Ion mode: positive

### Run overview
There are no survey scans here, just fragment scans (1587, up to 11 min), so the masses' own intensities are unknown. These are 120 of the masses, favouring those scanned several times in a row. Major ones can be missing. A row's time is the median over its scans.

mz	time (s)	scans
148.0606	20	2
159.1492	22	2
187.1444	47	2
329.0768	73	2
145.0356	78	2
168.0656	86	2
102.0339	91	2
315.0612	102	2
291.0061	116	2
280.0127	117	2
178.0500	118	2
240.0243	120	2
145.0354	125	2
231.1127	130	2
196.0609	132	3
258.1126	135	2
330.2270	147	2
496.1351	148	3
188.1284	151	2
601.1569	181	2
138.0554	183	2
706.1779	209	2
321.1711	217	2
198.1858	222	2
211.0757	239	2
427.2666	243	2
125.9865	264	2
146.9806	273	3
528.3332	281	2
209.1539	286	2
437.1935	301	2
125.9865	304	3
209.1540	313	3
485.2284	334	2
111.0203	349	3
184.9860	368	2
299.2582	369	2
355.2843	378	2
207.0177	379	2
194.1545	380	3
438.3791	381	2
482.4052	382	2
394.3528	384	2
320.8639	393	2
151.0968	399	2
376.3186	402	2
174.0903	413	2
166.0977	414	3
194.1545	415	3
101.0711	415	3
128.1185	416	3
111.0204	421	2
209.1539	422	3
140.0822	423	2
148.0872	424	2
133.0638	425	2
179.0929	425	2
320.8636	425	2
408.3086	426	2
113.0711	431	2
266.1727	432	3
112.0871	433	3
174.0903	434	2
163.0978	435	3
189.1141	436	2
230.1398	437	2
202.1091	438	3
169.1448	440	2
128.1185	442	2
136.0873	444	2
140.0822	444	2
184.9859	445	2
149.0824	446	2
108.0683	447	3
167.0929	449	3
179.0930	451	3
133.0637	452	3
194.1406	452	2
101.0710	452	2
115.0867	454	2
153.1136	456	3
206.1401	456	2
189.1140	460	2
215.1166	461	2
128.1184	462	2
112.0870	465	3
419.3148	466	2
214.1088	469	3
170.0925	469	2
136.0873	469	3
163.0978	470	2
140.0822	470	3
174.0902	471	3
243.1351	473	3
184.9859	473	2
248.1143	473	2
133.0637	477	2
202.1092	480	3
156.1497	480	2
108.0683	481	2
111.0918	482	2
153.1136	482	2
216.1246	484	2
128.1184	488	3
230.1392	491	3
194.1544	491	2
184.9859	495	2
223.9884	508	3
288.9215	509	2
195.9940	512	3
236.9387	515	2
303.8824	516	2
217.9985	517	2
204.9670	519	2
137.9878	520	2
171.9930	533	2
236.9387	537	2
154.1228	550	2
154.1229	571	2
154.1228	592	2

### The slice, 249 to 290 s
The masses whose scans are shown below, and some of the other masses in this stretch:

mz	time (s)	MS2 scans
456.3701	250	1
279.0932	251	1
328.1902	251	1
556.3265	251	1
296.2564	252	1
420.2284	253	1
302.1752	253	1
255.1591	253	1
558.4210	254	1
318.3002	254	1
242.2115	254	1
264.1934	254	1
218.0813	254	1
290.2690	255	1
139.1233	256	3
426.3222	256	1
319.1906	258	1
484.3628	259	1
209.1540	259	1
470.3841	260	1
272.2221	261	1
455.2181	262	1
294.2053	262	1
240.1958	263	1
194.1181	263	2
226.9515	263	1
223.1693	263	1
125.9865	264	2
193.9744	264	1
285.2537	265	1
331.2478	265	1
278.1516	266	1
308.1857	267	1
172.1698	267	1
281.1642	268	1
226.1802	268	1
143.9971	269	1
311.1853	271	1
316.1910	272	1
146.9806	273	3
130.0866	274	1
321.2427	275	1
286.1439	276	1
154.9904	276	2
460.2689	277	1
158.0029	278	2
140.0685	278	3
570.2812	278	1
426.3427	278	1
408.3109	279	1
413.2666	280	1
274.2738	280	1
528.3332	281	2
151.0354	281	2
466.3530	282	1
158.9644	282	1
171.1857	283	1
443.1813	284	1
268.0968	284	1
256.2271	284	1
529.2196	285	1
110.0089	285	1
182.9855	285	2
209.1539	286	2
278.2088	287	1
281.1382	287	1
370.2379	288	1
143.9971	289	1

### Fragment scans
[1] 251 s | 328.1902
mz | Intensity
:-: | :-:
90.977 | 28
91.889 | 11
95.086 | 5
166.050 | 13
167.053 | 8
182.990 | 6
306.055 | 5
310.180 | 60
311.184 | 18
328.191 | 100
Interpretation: Neutral losses: H2O to 310.180. By mass alone: 95.086 C7H11+.

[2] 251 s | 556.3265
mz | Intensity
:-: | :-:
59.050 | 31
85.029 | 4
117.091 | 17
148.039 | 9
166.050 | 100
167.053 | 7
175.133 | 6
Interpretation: Ranked ion formulas (unconfirmed): C32H46NO7+, score 0.65. Assuming C32H46NO7+: assigned product ions: 175.133 C9H19O3+, 166.050 C8H8NO3+, 148.039 C8H6NO2+, 117.091 C6H13O2+, 59.050 C3H7O+.

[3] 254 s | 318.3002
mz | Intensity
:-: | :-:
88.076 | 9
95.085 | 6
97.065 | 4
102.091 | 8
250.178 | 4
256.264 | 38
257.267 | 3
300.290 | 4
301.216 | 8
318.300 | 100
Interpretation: The ion is C18H40NO3+. Confidence 0.99.
Assigned peaks:
- 318.300 C18H40NO3+ precursor
- 300.290 C18H38NO2+
- 256.264 C16H34NO+
- 102.091 C5H12NO+
- 97.065 C6H9O+
- 95.085 C7H11+
- 88.076 C4H10NO+

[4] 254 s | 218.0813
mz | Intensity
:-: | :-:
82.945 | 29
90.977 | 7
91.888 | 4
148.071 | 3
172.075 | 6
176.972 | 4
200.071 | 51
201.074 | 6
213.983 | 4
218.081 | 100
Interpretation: Ion formula probably C12H12NO3+. Confidence 0.87.
Structure candidates for C12H11NO3 [M+H]+, most likely first:
- 0.17 1-hydroxy-1,2,3,7-tetrahydropyrano[3,2-f]quinolin-8-one, O=c1ccc2c3c(ccc2[nH]1)OCCC3O
- 0.10 4-hydroxy-7,8-dimethylquinoline-3-carboxylic acid, Cc1ccc2c(O)c(C(=O)O)cnc2c1C
- 0.05 Cc1nc2c3c(cc(CO)c2o1)C(=O)CC3
- 0.04 Cc1ccc2c(c1)c(=O)c(C(=O)O)cn2C
- 0.03 6,8-dimethyl-4-oxo-1H-quinoline-3-carboxylic acid, Cc1cc(C)c2[nH]cc(C(=O)O)c(=O)c2c1
- 0.61 other
Assigned peaks:
- 218.081 C12H12NO3+ precursor
- 200.071 C12H10NO2+
- 172.075 C11H10NO+

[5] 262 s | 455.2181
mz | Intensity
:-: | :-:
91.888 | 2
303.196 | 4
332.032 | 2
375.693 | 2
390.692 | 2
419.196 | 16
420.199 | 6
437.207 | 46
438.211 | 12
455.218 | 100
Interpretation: Ion formula probably C25H31N2O6+. Confidence 0.65.
Assigned peaks:
- 455.218 C25H31N2O6+ precursor
- 437.207 C25H29N2O5+
- 419.196 C25H27N2O4+
- 303.196 C19H27O3+

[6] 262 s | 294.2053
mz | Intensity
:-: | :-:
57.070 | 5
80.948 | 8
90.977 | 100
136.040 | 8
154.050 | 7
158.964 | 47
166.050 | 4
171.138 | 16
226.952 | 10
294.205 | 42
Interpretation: Ion formula probably C15H29NNaO3+. Another ion of the same compound would help confirm this. Some main peaks are unassigned, so the spectrum may be mixed.

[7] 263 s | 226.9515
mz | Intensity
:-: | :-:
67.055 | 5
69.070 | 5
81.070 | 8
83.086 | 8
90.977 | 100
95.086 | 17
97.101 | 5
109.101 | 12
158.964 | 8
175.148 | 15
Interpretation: Likely salt cluster ion. Confidence 0.95.

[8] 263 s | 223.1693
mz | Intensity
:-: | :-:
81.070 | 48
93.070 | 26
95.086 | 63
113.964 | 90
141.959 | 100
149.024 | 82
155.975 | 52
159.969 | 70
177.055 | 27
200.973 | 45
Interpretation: The ion is C14H23O2+. A better scan would help confirm this. Some main peaks are unassigned, so the spectrum may be mixed.

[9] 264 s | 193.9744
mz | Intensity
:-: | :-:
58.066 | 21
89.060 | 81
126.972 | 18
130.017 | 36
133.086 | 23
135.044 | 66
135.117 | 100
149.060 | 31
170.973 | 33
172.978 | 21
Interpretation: Unassigned.

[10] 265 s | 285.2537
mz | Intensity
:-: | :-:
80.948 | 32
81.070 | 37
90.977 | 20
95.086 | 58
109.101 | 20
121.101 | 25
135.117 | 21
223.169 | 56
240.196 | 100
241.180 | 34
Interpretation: Neutral losses: C2H7N to 240.196. By mass alone: 135.117 C10H15+, 121.101 C9H13+, 109.101 C8H13+, 95.086 C7H11+, 81.070 C6H9+. Ranked ion formulas (unconfirmed): C16H33N2O2+, score 0.15.

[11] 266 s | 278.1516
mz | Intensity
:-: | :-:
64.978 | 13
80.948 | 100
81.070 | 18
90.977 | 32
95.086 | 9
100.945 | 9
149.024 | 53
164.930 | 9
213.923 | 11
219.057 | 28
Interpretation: The ion is C14H25KNO2+. Another ion of the same compound would help confirm this. Some main peaks are unassigned, so the spectrum may be mixed.

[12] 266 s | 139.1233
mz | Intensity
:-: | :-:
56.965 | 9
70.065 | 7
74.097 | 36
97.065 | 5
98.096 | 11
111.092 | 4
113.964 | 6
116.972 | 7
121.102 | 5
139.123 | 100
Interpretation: Ion formula probably C8H15N2+. This spectrum alone may not be enough to confirm it. Confidence 0.73.
Assigned peaks:
- 139.123 C8H15N2+ precursor
- 111.092 C6H11N2+
- 98.096 C6H12N+
- 74.097 C4H12N+
- 70.065 C4H8N+

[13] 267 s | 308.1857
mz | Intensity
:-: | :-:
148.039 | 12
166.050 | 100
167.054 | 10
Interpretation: Ion C17H26NO4+, likely [M+H]+ of C17H25NO4; structure open. Confidence 0.86.
Assigned peaks:
- 166.050 C8H8NO3+
- 148.039 C8H6NO2+

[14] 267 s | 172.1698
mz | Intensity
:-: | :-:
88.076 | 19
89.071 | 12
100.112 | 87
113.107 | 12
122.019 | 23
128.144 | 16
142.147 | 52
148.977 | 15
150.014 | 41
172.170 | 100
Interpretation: Ion C10H22NO+, likely [M+H]+ of C10H21NO; structure open.

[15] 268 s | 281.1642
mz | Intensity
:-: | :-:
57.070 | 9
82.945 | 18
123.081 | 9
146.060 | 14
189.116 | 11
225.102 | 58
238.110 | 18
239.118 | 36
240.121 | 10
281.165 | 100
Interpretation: Ion formula probably C18H21N2O+. Confidence 0.73.
Assigned peaks:
- 281.165 C18H21N2O+ precursor
- 239.118 C15H15N2O+
- 238.110 C15H14N2O+•
- 225.102 C14H13N2O+
- 189.116 C12H15NO+•
- 146.060 C9H8NO+
- 123.081 C8H11O+
- 57.070 C4H9+

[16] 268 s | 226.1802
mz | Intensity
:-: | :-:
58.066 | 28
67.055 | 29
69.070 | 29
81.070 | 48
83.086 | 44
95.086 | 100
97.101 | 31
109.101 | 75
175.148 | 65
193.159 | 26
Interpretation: Ion formula probably C13H24NO2+. Confidence 0.85.
Assigned peaks:
- 109.101 C8H13+
- 97.101 C7H13+
- 95.086 C7H11+
- 83.086 C6H11+
- 81.070 C6H9+
- 69.070 C5H9+
- 67.055 C5H7+
- 58.066 C3H8N+

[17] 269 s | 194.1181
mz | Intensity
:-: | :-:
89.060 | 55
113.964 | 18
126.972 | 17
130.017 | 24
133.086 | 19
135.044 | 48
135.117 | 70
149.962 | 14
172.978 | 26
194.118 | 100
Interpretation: Ion formula probably C11H16NO2+. This spectrum alone may not be enough to confirm it.

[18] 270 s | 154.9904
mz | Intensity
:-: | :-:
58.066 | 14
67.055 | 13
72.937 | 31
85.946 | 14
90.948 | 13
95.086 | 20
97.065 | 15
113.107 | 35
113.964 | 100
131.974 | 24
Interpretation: Likely iron adduct ion: FeC4H7N2O+. Confidence 0.94.

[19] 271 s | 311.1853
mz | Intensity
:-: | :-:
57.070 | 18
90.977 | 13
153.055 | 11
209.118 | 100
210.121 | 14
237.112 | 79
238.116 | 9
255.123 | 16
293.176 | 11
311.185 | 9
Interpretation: Ion C17H27O5+, likely [M+H]+ of C17H26O5; structure open. Confidence 0.79.
Assigned peaks:
- 311.185 C17H27O5+ precursor
- 293.176 C17H25O4+
- 255.123 C13H19O5+
- 237.112 C13H17O4+
- 209.118 C12H17O3+
- 153.055 C8H9O3+
- 57.070 C4H9+

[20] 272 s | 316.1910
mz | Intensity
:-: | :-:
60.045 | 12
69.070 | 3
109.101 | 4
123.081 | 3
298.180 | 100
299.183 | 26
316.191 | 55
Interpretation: [M+H]+ of C19H25NO3; a weak lead is Mitiglinide, O=C(O)C(CC(=O)N1CC2CCCCC2C1)Cc1ccccc1 or something close to it. Confidence 0.52.
Structure candidates for C19H25NO3 [M+H]+, most likely first:
- 0.45 Mitiglinide, O=C(O)C(CC(=O)N1CC2CCCCC2C1)Cc1ccccc1
- 0.03 COc1ccc2c3c1OC1C(C)CCC4(O)C(C2)N(C)CCC314
- 0.52 other
Assigned peaks:
- 316.191 C19H26NO3+ precursor
- 298.180 C19H24NO2+
- 60.045 C2H6NO+

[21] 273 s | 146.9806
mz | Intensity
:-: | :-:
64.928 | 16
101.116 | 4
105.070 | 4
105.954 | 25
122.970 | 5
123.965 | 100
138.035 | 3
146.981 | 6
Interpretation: Likely inorganic or metal-containing ion. Confidence 0.80.

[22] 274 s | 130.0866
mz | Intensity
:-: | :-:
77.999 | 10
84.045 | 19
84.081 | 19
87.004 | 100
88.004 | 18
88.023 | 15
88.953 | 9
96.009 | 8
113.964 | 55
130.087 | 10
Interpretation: Ion C6H12NO2+, likely [M+H]+ of C6H11NO2; structure open. Some main peaks are unassigned, so the spectrum may be mixed.

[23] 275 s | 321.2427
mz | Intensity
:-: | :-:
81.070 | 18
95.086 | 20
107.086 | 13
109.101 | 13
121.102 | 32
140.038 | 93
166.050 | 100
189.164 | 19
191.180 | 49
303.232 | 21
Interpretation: Ion C20H33O3+, likely [M+H]+ of C20H32O3; structure open. Confidence 0.90.
Assigned peaks:
- 303.232 C20H31O2+
- 191.180 C14H23+
- 189.164 C14H21+
- 121.102 C9H13+
- 109.101 C8H13+
- 107.086 C8H11+
- 95.086 C7H11+
- 81.070 C6H9+

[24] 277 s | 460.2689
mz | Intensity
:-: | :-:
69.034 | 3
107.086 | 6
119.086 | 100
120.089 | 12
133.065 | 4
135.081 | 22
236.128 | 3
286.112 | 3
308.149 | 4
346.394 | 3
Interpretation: Ranked ion formulas (unconfirmed): C26H38NO6+, score 0.50. Assuming C26H38NO6+: fragments: 135.081 C9H11O+, 133.065 C9H9O+, 119.086 C9H11+, 107.086 C8H11+. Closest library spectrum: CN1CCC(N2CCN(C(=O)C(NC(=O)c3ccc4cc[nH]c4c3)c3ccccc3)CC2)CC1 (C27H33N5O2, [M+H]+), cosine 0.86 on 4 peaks; too weak to name it.

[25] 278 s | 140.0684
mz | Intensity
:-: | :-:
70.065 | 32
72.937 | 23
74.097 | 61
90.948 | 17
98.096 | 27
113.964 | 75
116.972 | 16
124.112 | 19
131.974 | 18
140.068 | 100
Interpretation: By mass alone: 70.065 C4H8N+. Possible markers: 70.065 (proline immonium).

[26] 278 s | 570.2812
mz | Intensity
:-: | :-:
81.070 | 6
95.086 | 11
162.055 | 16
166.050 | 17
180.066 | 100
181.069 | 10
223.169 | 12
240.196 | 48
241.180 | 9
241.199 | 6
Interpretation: By mass alone: 95.086 C7H11+, 81.070 C6H9+. Ranked ion formulas (unconfirmed): C30H40N3O8+, score 0.41.

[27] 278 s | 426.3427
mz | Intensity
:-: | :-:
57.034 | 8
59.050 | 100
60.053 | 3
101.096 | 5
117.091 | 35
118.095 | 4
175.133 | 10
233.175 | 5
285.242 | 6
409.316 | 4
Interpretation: Ion C21H48NO7+, likely [M+NH4]+ of C21H44O7; structure open. Confidence 0.94. Likely class: Organooxygen compounds.
Structure candidates for C21H44O7 [M+NH4]+, most likely first:
- 0.13 CC(O)COC(C)COC(C)COC(C)COC(C)COC(C)COC(C)C (in silico)
- 0.09 CC(C)OC(C)COC(C)COC(C)COC(C)COC(C)COC(C)CO
- 0.03 CCCOC(C)COC(C)COC(C)COC(C)COC(C)COC(C)CO (in silico)
- 0.75 other
Assigned peaks:
- 409.316 C21H45O7+
- 233.175 C12H25O4+
- 175.133 C9H19O3+
- 117.091 C6H13O2+
- 101.096 C6H13O+
- 59.050 C3H7O+
- 57.034 C3H5O+

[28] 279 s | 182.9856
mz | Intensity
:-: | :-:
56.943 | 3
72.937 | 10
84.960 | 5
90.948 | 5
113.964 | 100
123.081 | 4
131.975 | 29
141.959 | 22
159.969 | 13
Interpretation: Likely inorganic or metal-containing ion. Confidence 0.80.

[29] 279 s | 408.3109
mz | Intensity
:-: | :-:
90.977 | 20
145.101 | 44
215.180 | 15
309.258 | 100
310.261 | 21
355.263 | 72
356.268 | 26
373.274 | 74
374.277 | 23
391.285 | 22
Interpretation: [M+NH4]+ of C24H38O4; best candidate, uncertain: 12-Ketolithocholic acid, CC(CCC(=O)O)C1CCC2C3CCC4CC(O)CCC4(C)C3CC(=O)C12C. Confidence 0.57. Likely class: Steroids and steroid derivatives.
Structure candidates for C24H38O4 [M+NH4]+, most likely first:
- 0.57 12-Ketolithocholic acid, CC(CCC(=O)O)C1CCC2C3CCC4CC(O)CCC4(C)C3CC(=O)C12C
- 0.07 7beta-Hydroxy-12-oxo-5beta-cholan-24-oic Acid, CC(CCC(=O)O)C1CCC2C3C(O)CC4CCCCC4(C)C3CC(=O)C12C
- 0.06 3a,7k-chenodeoxy-cholic-acid, CC(CCC(=O)O)C1CCC2C3C(=O)CC4CC(O)CCC4(C)C3CCC12C
- 0.30 other
Assigned peaks:
- 391.285 C24H39O4+
- 373.274 C24H37O3+
- 355.263 C24H35O2+
- 309.258 C23H33+
- 215.180 C16H23+
- 145.101 C11H13+

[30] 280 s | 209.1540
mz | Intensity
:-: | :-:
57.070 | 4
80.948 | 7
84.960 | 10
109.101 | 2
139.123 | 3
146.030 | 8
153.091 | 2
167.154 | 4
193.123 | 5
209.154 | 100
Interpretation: Neutral losses: C4H8 to 153.091. By mass alone: 167.154 C10H19N2+, 153.091 C9H13O2+, 139.123 C8H15N2+, 109.101 C8H13+, 57.070 C4H9+.

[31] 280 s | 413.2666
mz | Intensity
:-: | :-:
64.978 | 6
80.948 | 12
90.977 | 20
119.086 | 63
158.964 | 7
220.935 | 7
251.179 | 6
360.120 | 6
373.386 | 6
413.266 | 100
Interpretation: Elutes with scan 29, and together they fit one molecule, C24H38O4, as [M+NH4]+ there and [M+Na]+ here. From this scan alone: [M+Na]+ of C24H38O4; a weak lead is 7alpha-hydroxy-3-oxo-5beta-cholan-24-oate, CC(CCC(=O)O)C1CCC2C3C(O)CC4CC(=O)CCC4(C)C3CCC12C or something close to it. A better scan would help confirm this. Confidence 0.53.
Structure candidates for C24H38O4 [M+Na]+, most likely first:
- 0.19 7alpha-hydroxy-3-oxo-5beta-cholan-24-oate, CC(CCC(=O)O)C1CCC2C3C(O)CC4CC(=O)CCC4(C)C3CCC12C
- 0.12 CC(CCC(=O)O)C1CCC2C3CC(=O)C4CC(O)CCC4(C)C3CCC12C
- 0.10 Apocholic acid, CC(CCC(=O)O)C1CCC2=C3CCC4CC(O)CCC4(C)C3CC(O)C21C
- 0.05 3beta-Hydroxy-11-oxo-5beta-cholan-24-oic Acid, CC(CCC(=O)O)C1CCC2C3CCC4CC(O)CCC4(C)C3C(=O)CC12C
- 0.54 other
Assigned peaks:
- 413.266 C24H38NaO4+ precursor
- 119.086 C9H11+

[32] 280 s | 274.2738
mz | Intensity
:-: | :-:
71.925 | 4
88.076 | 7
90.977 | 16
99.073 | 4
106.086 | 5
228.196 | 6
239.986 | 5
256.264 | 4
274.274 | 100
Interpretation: Ion formula probably C16H36NO2+.

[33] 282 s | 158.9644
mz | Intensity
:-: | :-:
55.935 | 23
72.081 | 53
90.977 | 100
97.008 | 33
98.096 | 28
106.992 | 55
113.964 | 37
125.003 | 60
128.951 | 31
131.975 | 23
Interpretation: No confident match or formula.

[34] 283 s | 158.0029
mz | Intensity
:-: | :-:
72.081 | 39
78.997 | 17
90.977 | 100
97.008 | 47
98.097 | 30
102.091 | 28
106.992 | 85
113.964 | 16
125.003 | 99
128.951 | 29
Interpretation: No confident match or formula.

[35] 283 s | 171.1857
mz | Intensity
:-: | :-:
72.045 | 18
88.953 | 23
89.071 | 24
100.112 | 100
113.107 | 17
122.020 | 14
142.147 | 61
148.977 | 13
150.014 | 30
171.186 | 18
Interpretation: Ion C10H23N2+, likely [M+H]+ of C10H22N2; structure open. Confidence 0.84.
Assigned peaks:
- 171.186 C10H23N2+ precursor
- 113.107 C6H13N2+
- 100.112 C6H14N+

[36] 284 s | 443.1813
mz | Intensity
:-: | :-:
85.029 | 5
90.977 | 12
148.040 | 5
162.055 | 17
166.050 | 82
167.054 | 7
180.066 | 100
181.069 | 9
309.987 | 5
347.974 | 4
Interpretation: Ion formula probably C23H27N2O7+. Confidence 0.58.
Assigned peaks:
- 180.066 C9H10NO3+
- 166.050 C8H8NO3+
- 162.055 C9H8NO2+
- 148.040 C8H6NO2+
- 85.029 C4H5O2+

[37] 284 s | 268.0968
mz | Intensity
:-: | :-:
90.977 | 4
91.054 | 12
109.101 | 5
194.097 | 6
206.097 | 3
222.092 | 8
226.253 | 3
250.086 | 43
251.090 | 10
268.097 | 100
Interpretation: The ion is C16H14NO3+. Confidence 0.92.
Assigned peaks:
- 268.097 C16H14NO3+ precursor
- 250.086 C16H12NO2+
- 222.092 C15H12NO+
- 206.097 C15H12N+
- 194.097 C14H12N+
- 91.054 C7H7+

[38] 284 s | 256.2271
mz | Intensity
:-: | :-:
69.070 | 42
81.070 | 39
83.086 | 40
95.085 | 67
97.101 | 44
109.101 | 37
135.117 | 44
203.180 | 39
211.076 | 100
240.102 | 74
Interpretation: Ion C15H30NO2+, likely [M+NH4]+ of C15H26O2; structure open. Confidence 0.88.
Assigned peaks:
- 203.180 C15H23+
- 135.117 C10H15+
- 109.101 C8H13+
- 97.101 C7H13+
- 95.085 C7H11+
- 83.086 C6H11+
- 81.070 C6H9+
- 69.070 C5H9+

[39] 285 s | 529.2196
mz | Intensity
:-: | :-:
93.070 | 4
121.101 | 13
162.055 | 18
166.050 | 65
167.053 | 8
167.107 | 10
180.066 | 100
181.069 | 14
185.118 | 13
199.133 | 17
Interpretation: By mass alone: 167.107 C10H15O2+, 121.101 C9H13+.

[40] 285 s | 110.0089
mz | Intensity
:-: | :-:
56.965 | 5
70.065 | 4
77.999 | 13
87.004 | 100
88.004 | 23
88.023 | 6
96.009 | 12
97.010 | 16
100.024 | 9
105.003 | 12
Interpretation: Likely magnesium adduct ion: MgC3H4NO2+. Confidence 0.94.

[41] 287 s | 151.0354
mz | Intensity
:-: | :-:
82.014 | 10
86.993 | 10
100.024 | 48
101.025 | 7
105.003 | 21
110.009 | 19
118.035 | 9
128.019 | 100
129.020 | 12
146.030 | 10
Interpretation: Likely magnesium adduct ion: MgC5H7N2O2+. Confidence 0.79.

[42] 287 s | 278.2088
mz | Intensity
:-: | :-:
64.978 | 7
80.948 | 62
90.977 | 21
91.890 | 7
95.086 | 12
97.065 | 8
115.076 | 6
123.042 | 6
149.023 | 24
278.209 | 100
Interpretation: The ion is C15H29NNaO2+. Another ion of the same compound would help confirm this.

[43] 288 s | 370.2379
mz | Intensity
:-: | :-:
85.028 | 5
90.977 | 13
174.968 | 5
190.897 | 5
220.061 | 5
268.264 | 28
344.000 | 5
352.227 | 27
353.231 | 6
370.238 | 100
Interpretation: Neutral losses: H2O to 352.227. By mass alone: 85.028 C4H5O2+.

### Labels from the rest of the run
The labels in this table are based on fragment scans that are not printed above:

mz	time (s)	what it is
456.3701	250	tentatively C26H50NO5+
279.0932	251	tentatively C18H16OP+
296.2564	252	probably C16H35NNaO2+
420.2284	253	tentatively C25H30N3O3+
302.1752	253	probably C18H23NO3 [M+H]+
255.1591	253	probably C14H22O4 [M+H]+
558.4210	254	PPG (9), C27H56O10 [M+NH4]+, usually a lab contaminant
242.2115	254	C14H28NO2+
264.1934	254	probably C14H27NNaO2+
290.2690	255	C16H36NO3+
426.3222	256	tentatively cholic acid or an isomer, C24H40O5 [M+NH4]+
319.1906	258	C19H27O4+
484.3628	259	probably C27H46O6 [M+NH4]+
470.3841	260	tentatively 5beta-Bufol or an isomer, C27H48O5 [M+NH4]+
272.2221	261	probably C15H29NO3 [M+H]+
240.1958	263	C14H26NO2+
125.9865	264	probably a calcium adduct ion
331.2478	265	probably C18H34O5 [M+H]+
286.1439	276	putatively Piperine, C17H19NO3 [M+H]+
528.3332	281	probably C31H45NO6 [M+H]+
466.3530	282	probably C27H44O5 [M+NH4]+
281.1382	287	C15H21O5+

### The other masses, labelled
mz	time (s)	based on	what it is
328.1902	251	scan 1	unknown
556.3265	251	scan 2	unknown
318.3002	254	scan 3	C18H40NO3+
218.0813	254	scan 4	tentatively C12H12NO3+
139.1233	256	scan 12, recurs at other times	tentatively C8H15N2+ (perhaps background, or a peak's tail)
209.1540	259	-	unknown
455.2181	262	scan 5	tentatively C25H31N2O6+
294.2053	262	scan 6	tentatively C15H29NNaO3+ (the spectrum may be mixed)
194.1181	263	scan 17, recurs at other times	tentatively C11H16NO2+ (perhaps background, or a peak's tail)
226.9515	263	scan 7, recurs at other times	probably a salt cluster ion (perhaps background, or a peak's tail)
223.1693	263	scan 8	probably C14H23O2+ (the spectrum may be mixed)
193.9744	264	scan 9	unknown
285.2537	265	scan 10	unknown
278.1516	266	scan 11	probably C14H25KNO2+ (the spectrum may be mixed)
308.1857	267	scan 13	probably C17H25NO4 [M+H]+
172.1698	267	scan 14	probably C10H21NO [M+H]+
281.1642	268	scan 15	tentatively C18H21N2O+
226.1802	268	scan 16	tentatively C13H24NO2+
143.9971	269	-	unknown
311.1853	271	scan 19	probably C17H26O5 [M+H]+
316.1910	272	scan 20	tentatively Mitiglinide or an isomer, C19H25NO3 [M+H]+
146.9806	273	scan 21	probably an inorganic or metal-containing ion
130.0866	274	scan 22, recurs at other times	probably C6H11NO2 [M+H]+ (the spectrum may be mixed) (perhaps background, or a peak's tail)
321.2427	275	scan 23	probably C20H32O3 [M+H]+
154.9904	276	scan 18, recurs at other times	probably an iron adduct ion (perhaps background, or a peak's tail)
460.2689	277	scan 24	unknown
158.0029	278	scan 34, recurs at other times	unknown (perhaps background, or a peak's tail)
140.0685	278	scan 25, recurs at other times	unknown (perhaps background, or a peak's tail)
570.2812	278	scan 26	unknown
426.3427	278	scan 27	probably C21H44O7 [M+NH4]+
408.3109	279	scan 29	tentatively 12-Ketolithocholic acid, C24H38O4 [M+NH4]+
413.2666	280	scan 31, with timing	tentatively 7alpha-hydroxy-3-oxo-5beta-cholan-24-oate or an isomer, C24H38O4 [M+Na]+, though it may just be [M+Na]+ of the molecule that gives 408.3109 (tentatively 12-Ketolithocholic acid)
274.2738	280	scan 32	tentatively C16H36NO2+
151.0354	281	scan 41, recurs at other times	probably a magnesium adduct ion (perhaps background, or a peak's tail)
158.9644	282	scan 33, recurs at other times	unknown (perhaps background, or a peak's tail)
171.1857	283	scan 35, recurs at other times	probably C10H22N2 [M+H]+ (perhaps background, or a peak's tail)
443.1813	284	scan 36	tentatively C23H27N2O7+
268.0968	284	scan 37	C16H14NO3+
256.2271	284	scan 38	probably C15H26O2 [M+NH4]+
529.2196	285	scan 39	unknown
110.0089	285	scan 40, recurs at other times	probably a magnesium adduct ion (perhaps background, or a peak's tail)
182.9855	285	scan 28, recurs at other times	probably an inorganic or metal-containing ion (perhaps background, or a peak's tail)
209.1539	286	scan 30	unknown
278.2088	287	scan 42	probably C15H29NNaO2+
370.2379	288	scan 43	unknown
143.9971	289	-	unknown